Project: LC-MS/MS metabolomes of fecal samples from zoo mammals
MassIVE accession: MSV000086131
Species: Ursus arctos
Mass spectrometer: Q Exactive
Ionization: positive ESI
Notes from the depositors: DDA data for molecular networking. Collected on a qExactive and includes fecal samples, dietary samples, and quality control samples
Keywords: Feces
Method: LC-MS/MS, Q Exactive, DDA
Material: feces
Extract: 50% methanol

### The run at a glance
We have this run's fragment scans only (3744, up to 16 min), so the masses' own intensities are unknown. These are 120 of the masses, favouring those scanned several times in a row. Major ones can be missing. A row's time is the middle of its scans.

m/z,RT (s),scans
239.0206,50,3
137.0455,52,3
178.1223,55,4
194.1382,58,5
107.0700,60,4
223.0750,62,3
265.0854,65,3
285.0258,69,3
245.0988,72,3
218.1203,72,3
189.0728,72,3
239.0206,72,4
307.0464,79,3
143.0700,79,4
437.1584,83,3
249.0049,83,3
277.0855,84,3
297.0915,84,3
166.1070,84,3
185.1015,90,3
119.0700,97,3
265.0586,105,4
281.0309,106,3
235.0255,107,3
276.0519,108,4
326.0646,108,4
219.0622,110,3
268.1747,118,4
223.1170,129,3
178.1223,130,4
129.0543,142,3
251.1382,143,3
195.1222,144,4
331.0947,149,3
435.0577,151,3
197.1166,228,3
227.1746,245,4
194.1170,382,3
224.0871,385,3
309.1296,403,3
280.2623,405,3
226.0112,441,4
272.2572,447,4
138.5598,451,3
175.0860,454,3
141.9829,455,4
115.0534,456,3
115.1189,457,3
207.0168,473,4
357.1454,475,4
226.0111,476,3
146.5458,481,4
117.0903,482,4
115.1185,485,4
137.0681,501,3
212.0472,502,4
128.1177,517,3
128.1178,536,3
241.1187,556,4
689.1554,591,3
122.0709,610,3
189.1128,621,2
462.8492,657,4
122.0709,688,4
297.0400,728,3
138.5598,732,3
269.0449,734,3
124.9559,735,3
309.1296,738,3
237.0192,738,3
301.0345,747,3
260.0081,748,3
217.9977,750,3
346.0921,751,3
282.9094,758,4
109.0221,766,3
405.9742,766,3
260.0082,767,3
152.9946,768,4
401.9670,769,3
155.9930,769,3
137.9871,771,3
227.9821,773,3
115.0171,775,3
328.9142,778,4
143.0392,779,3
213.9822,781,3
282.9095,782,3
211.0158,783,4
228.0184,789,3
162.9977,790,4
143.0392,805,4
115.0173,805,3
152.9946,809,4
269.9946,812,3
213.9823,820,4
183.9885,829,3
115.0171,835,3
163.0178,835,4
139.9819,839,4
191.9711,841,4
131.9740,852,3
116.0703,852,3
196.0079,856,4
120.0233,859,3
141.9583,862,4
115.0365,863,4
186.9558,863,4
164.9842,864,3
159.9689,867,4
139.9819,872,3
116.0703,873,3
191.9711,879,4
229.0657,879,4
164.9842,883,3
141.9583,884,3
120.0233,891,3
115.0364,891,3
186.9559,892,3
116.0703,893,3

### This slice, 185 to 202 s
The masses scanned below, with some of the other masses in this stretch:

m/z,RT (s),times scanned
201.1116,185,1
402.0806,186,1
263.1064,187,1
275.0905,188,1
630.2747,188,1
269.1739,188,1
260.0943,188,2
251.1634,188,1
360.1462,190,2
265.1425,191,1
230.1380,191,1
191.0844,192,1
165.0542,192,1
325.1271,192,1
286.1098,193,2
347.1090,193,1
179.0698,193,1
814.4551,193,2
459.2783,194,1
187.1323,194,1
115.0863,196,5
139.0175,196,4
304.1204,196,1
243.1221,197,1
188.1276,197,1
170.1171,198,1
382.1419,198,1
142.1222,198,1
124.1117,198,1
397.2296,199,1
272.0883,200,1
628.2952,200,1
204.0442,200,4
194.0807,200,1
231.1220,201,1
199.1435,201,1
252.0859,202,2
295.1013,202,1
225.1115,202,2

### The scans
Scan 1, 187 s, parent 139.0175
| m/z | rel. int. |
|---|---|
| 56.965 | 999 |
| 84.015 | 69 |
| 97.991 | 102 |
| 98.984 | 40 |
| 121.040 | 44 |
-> Likely calcium adduct ion: CaC4H7N2O+. Estimated probability 0.92.

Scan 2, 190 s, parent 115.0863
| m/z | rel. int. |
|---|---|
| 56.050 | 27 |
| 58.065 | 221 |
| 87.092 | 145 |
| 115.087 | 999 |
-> [M+H]+ of C5H10N2O; best candidate, uncertain: 1,3-Dimethyl-2-imidazolidinone, CN1CCN(C)C1=O. Estimated probability 0.68.
Possible structures for C5H10N2O [M+H]+ (probability): 68% 1,3-Dimethyl-2-imidazolidinone, CN1CCN(C)C1=O; 7% 1-methylpiperazin-2-one, CN1CCNCC1=O; 25% something else
Assigned peaks: 115.087 = C5H11N2O+ (precursor); 87.092 = C4H11N2+ (loss of CO); 58.065 = C3H8N+ (loss of C2H3NO); 56.050 = C3H6N+ (loss of C2H5NO)

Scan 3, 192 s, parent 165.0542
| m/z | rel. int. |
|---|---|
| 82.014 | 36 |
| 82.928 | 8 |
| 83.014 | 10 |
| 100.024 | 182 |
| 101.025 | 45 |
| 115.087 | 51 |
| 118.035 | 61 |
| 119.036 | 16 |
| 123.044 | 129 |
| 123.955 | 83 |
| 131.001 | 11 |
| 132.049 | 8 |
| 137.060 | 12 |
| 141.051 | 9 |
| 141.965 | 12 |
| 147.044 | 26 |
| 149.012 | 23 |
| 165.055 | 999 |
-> Tentative composition C9H9O3+. May be an in-source fragment.

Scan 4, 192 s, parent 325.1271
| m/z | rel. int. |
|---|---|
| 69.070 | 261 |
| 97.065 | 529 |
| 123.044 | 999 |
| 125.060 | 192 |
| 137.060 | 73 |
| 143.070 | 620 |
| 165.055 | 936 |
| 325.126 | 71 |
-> Likely formula C16H20O7 ([M+H]+, ion C16H21O7+). Estimated probability 0.83.
Assigned peaks: 325.126 = C16H21O7+ (precursor); 165.055 = C9H9O3+ (loss of C7H12O4); 143.070 = C7H11O3+ (loss of C9H10O4); 137.060 = C8H9O2+ (loss of C8H12O5); 125.060 = C7H9O2+; 123.044 = C7H7O2+; 97.065 = C6H9O+; 69.070 = C5H9+

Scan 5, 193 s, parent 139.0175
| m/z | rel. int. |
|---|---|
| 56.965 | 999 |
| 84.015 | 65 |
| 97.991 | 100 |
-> Likely calcium adduct ion: CaC4H7N2O+. Estimated probability 0.92.

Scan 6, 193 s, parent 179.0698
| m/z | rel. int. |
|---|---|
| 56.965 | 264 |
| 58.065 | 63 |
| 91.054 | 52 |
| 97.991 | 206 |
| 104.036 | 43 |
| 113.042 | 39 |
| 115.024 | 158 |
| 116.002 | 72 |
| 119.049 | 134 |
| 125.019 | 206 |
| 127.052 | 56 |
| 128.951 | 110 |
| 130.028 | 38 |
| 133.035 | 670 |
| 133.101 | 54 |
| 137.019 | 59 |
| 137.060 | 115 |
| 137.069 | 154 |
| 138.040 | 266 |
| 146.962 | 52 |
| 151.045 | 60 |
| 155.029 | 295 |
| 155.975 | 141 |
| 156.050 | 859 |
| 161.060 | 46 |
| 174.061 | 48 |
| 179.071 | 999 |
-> Ion formula C10H11O3+; adduct and structure open. A better scan would help confirm this. Much of the strong signal is not assigned to this ion.

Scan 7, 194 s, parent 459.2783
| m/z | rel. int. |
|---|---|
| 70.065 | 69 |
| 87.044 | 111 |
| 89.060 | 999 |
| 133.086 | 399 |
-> decaethylene glycol, OCCOCCOCCOCCOCCOCCOCCOCCOCCOCCO; C20H42O11, [M+H]+. No standard was run. Estimated probability 0.90. Likely class: Organooxygen compounds.
Possible structures for C20H42O11 [M+H]+ (probability): 90% decaethylene glycol, OCCOCCOCCOCCOCCOCCOCCOCCOCCOCCO; 10% something else
Assigned peaks: 133.086 = C6H13O3+; 89.060 = C4H9O2+; 87.044 = C4H7O2+

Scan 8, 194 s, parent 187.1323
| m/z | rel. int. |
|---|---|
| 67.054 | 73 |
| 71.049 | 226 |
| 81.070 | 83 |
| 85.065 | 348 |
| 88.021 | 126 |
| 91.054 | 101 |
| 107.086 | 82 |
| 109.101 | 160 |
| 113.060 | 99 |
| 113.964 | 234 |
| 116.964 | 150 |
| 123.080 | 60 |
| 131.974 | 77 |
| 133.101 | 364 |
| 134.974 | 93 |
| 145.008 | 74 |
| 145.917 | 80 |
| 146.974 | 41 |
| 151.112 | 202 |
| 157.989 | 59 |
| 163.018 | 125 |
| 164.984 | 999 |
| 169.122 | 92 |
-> Tentative composition C10H19O3+. Much of the strong signal is not assigned to this ion.

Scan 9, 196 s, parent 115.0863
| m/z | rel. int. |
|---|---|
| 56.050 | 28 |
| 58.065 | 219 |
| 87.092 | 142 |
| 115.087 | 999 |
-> [M+H]+ of C5H10N2O; best candidate, uncertain: 1,3-Dimethyl-2-imidazolidinone, CN1CCN(C)C1=O. Estimated probability 0.68.
Possible structures for C5H10N2O [M+H]+ (probability): 68% 1,3-Dimethyl-2-imidazolidinone, CN1CCN(C)C1=O; 7% 1-methylpiperazin-2-one, CN1CCNCC1=O; 25% something else
Assigned peaks: 115.087 = C5H11N2O+ (precursor); 87.092 = C4H11N2+ (loss of CO); 58.065 = C3H8N+ (loss of C2H3NO); 56.050 = C3H6N+ (loss of C2H5NO)

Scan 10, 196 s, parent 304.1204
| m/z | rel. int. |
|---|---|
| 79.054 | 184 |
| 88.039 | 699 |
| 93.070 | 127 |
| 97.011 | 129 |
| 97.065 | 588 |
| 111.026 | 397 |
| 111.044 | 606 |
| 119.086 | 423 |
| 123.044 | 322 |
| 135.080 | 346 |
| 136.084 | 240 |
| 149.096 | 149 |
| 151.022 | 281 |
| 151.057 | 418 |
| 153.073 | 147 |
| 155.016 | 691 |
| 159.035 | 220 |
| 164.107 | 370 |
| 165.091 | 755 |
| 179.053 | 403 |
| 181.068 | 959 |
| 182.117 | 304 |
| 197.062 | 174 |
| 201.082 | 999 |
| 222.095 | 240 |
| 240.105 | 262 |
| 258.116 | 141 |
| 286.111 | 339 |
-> Ion formula C13H22NO5S+; adduct and structure open. Estimated probability 0.99.
Assigned peaks: 286.111 = C13H20NO4S+ (loss of H2O); 258.116 = C12H20NO3S+ (loss of CH2O2); 240.105 = C12H18NO2S+ (loss of CH2O2 + H2O); 222.095 = C12H16NOS+; 197.062 = C10H13O2S+ (loss of C3H9NO3); 182.117 = C10H16NO2+ (loss of C3H6O3S); 181.068 = C10H13OS+ (loss of C3H9NO4); 179.053 = C10H11OS+; 165.091 = C10H13O2+ (loss of C3H9NO3S); 164.107 = C10H14NO+ (loss of C3H8O4S); 155.016 = C7H7O2S+ (loss of C6H15NO3); 153.073 = C9H13S+ (loss of C4H9NO5); 151.057 = C9H11S+ (loss of C4H11NO5); 151.022 = C8H7OS+; 149.096 = C10H13O+ (loss of C3H9NO4S); 135.080 = C9H11O+ (loss of C4H11NO4S); 123.044 = C7H7O2+ (loss of C6H15NO3S); 119.086 = C9H11+ (loss of C4H11NO5S); 111.044 = C6H7O2+ (loss of C7H15NO3S); 111.026 = C6H7S+ (loss of C7H15NO5); 97.065 = C6H9O+; 97.011 = C5H5S+; 93.070 = C7H9+; 88.039 = C3H6NO2+; 79.054 = C6H7+

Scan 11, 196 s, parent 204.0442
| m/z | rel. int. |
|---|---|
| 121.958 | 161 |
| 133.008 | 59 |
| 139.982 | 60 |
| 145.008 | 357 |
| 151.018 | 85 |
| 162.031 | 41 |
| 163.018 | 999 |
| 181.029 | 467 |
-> Tentative composition C14H6NO+. May be an in-source fragment. Estimated probability 0.88.

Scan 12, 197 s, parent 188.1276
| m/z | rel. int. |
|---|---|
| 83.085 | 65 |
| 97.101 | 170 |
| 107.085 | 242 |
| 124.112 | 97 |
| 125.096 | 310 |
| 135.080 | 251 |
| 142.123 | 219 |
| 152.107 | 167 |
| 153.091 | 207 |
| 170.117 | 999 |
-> [M+H]+ of C9H17NO3; best candidate, uncertain: 9-amino-9-oxononanoic acid, NC(=O)CCCCCCCC(=O)O. Estimated probability 0.53. Likely class: Fatty Acyls.
Possible structures for C9H17NO3 [M+H]+ (probability): 53% 9-amino-9-oxononanoic acid, NC(=O)CCCCCCCC(=O)O; 7% 8-amino-7-oxononanoic acid, CC(N)C(=O)CCCCCC(=O)O; 5% 8-amino-2-methyl-8-oxooctanoic acid, CC(CCCCCC(N)=O)C(=O)O; 35% something else
Assigned peaks: 170.117 = C9H16NO2+ (loss of H2O); 153.091 = C9H13O2+ (loss of H2O + NH3); 152.107 = C9H14NO+ (loss of 2 H2O); 142.123 = C8H16NO+ (loss of CH2O2); 135.080 = C9H11O+ (loss of 2 H2O + NH3); 125.096 = C8H13O+ (loss of CH5NO2); 124.112 = C8H14N+ (loss of CH2O2 + H2O); 107.085 = C8H11+; 97.101 = C7H13+ (loss of C2H5NO3); 83.085 = C6H11+ (loss of C3H7NO3)

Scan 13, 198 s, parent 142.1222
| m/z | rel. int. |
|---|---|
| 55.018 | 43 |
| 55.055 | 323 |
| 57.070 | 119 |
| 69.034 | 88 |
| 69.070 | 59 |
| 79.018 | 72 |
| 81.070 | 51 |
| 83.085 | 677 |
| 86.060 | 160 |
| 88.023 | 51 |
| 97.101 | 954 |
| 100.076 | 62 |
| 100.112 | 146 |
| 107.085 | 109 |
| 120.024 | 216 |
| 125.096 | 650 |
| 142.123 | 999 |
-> Ion formula C8H16NO+; adduct and structure open. Estimated probability 1.00.
Assigned peaks: 142.123 = C8H16NO+ (precursor); 125.096 = C8H13O+ (loss of NH3); 107.085 = C8H11+ (loss of H2O + NH3); 100.112 = C6H14N+ (loss of C2H2O); 100.076 = C5H10NO+ (loss of C3H6); 97.101 = C7H13+ (loss of CH3NO); 86.060 = C4H8NO+ (loss of C4H8); 83.085 = C6H11+ (loss of C2H5NO); 81.070 = C6H9+ (loss of C2H7NO); 69.070 = C5H9+ (loss of C3H7NO); 69.034 = C4H5O+ (loss of C4H11N); 57.070 = C4H9+ (loss of C4H7NO); 55.055 = C4H7+ (loss of C4H9NO); 55.018 = C3H3O+ (loss of C5H13N)

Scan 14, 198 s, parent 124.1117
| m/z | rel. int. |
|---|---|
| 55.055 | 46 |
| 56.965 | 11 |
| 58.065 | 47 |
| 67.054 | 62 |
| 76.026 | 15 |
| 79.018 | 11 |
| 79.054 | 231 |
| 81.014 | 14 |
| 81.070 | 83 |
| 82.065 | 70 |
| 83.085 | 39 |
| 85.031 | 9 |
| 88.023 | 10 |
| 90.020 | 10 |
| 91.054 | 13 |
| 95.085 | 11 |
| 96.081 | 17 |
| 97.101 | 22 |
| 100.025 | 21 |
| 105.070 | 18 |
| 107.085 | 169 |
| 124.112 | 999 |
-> Ion formula C8H14N+; adduct and structure open. Estimated probability 0.95.
Assigned peaks: 124.112 = C8H14N+ (precursor); 107.085 = C8H11+ (loss of NH3); 97.101 = C7H13+ (loss of HCN); 96.081 = C6H10N+ (loss of C2H4); 95.085 = C7H11+ (loss of CH3N); 83.085 = C6H11+ (loss of C2H3N); 82.065 = C5H8N+ (loss of C3H6); 81.070 = C6H9+ (loss of C2H5N); 79.054 = C6H7+ (loss of C2H7N); 67.054 = C5H7+ (loss of C3H7N); 58.065 = C3H8N+ (loss of C5H6); 55.055 = C4H7+ (loss of C4H7N)

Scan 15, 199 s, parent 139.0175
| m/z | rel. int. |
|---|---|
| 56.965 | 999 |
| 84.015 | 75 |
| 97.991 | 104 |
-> Likely calcium adduct ion: CaC4H7N2O+. Estimated probability 0.92.

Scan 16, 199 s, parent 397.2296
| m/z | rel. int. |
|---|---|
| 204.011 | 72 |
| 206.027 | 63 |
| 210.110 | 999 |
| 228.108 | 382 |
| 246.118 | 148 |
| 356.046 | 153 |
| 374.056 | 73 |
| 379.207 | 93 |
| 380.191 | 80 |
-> Comes out with scan 12, and together they fit one molecule, C9H17NO3, as [M+H]+ there and [2M+Na]+ here. That would make the ion C18H34N2NaO6+.
Assigned peaks: 210.110 = C9H17NNaO3+ (loss of C9H17NO3)

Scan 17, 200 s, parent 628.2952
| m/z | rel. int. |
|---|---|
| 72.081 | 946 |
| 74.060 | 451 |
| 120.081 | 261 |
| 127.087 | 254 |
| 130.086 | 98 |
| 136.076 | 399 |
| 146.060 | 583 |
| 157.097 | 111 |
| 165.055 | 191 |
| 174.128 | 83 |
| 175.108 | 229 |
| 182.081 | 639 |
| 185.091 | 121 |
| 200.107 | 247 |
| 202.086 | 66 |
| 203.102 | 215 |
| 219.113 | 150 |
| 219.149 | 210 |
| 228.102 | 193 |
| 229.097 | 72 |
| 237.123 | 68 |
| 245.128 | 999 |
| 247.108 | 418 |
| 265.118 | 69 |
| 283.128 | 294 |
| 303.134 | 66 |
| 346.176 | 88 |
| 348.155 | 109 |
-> Fragments with one fitting formula: 174.128 C12H16N+, 157.097 C7H13N2O2+, 136.076 C8H10NO+, 130.086 C6H12NO2+, 127.087 C6H11N2O+, 120.081 C8H10N+, 74.060 C3H8NO+, 72.081 C4H10N+. Commonly read as 136.076 (tyrosine immonium), 120.081 (phenylalanine immonium), though other structures fit. Tentative formulas, best first: C31H42N5O9+, score 0.12.

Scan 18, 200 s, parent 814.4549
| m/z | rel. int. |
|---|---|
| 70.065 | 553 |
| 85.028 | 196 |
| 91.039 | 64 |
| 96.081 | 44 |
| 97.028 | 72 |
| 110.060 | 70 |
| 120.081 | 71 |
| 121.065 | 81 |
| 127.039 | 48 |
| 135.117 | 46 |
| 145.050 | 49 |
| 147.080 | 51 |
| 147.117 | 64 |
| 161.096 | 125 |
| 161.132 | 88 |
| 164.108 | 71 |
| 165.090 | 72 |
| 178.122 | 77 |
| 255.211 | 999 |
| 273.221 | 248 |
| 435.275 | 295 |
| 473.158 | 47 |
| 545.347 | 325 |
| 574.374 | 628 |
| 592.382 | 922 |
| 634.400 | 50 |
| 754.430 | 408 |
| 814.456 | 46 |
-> Likely formula C41H67NO15 ([M+H]+, ion C41H68NO15+). Estimated probability 0.72.
Assigned peaks: 814.456 = C41H68NO15+ (precursor); 634.400 = C28H60NO14+ (loss of C13H8O); 592.382 = C33H54NO8+; 574.374 = C33H52NO7+; 545.347 = C32H49O7+; 435.275 = C25H39O6+; 273.221 = C19H29O+; 255.211 = C19H27+; 178.122 = C11H16NO+; 165.090 = C10H13O2+; 164.108 = C10H14NO+; 161.132 = C12H17+; 161.096 = C11H13O+; 147.117 = C11H15+; 147.080 = C10H11O+; 145.050 = C6H9O4+; 135.117 = C10H15+; 127.039 = C6H7O3+; 121.065 = C8H9O+; 120.081 = C8H10N+; 110.060 = C6H8NO+; 97.028 = C5H5O2+; 96.081 = C6H10N+; 91.039 = C3H7O3+; 85.028 = C4H5O2+; 70.065 = C4H8N+

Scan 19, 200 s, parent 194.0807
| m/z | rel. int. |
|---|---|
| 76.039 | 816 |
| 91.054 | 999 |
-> Phenylacetylglycine, O=C(O)CNC(=O)Cc1ccccc1; C10H11NO3, [M+H]+. No standard was run. Estimated probability 0.93. Likely class: Carboxylic acids and derivatives.
Possible structures for C10H11NO3 [M+H]+ (probability): 93% Phenylacetylglycine, O=C(O)CNC(=O)Cc1ccccc1; 7% something else
Assigned peaks: 91.054 = C7H7+ benzyl/tropylium; 76.039 = C2H6NO2+ (loss of C8H6O)

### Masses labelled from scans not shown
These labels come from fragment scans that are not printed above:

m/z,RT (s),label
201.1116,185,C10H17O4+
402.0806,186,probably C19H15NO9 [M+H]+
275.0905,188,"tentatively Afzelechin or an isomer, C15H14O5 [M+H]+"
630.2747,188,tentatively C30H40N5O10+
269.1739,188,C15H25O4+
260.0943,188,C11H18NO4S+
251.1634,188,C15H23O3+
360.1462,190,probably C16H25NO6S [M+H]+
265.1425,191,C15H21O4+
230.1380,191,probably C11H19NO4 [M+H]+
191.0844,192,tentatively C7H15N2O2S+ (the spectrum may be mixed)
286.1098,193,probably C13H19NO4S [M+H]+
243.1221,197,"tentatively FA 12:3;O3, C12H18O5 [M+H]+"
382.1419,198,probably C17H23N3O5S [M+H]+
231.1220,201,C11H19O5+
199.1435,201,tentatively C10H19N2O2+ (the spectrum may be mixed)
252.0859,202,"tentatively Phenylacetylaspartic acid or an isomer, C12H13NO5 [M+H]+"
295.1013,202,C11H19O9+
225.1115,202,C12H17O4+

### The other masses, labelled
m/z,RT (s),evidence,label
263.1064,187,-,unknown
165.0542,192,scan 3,tentatively C9H9O3+
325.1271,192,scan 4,probably C16H20O7 [M+H]+
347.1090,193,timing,probably [M+Na]+ of the molecule that gives 325.1271 (C16H20O7)
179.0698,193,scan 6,probably C10H11O3+ (the spectrum may be mixed)
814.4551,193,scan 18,probably C41H67NO15 [M+H]+
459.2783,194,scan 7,"decaethylene glycol, C20H42O11 [M+H]+, usually a lab contaminant"
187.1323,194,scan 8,tentatively C10H19O3+ (the spectrum may be mixed)
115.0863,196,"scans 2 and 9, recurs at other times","tentatively 1,3-Dimethyl-2-imidazolidinone, C5H10N2O [M+H]+ (perhaps background, or a peak's tail)"
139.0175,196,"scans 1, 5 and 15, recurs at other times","probably a calcium adduct ion (perhaps background, or a peak's tail)"
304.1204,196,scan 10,C13H22NO5S+
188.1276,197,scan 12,"tentatively 9-amino-9-oxononanoic acid, C9H17NO3 [M+H]+"
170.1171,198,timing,probably [M+H-H2O]+ of the molecule that gives 188.1276 (tentatively 9-amino-9-oxononanoic acid)
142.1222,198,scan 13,C8H16NO+
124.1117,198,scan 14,C8H14N+
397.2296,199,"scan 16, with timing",probably [2M+Na]+ of the molecule that gives 188.1276 (tentatively 9-amino-9-oxononanoic acid)
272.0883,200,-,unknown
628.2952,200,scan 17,unknown
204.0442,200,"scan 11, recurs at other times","tentatively C14H6NO+ (perhaps background, or a peak's tail)"
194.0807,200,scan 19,"Phenylacetylglycine, C10H11NO3 [M+H]+"

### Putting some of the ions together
- At 192 s, 2 masses probably come from one molecule, C16H20O7: 325.1271 [M+H]+ and 347.1090 [M+Na]+.
- At 197 s, 3 masses probably come from one molecule, tentatively 9-amino-9-oxononanoic acid (C9H17NO3): 188.1276 [M+H]+, 170.1171 [M+H-H2O]+ and 397.2296 [2M+Na]+.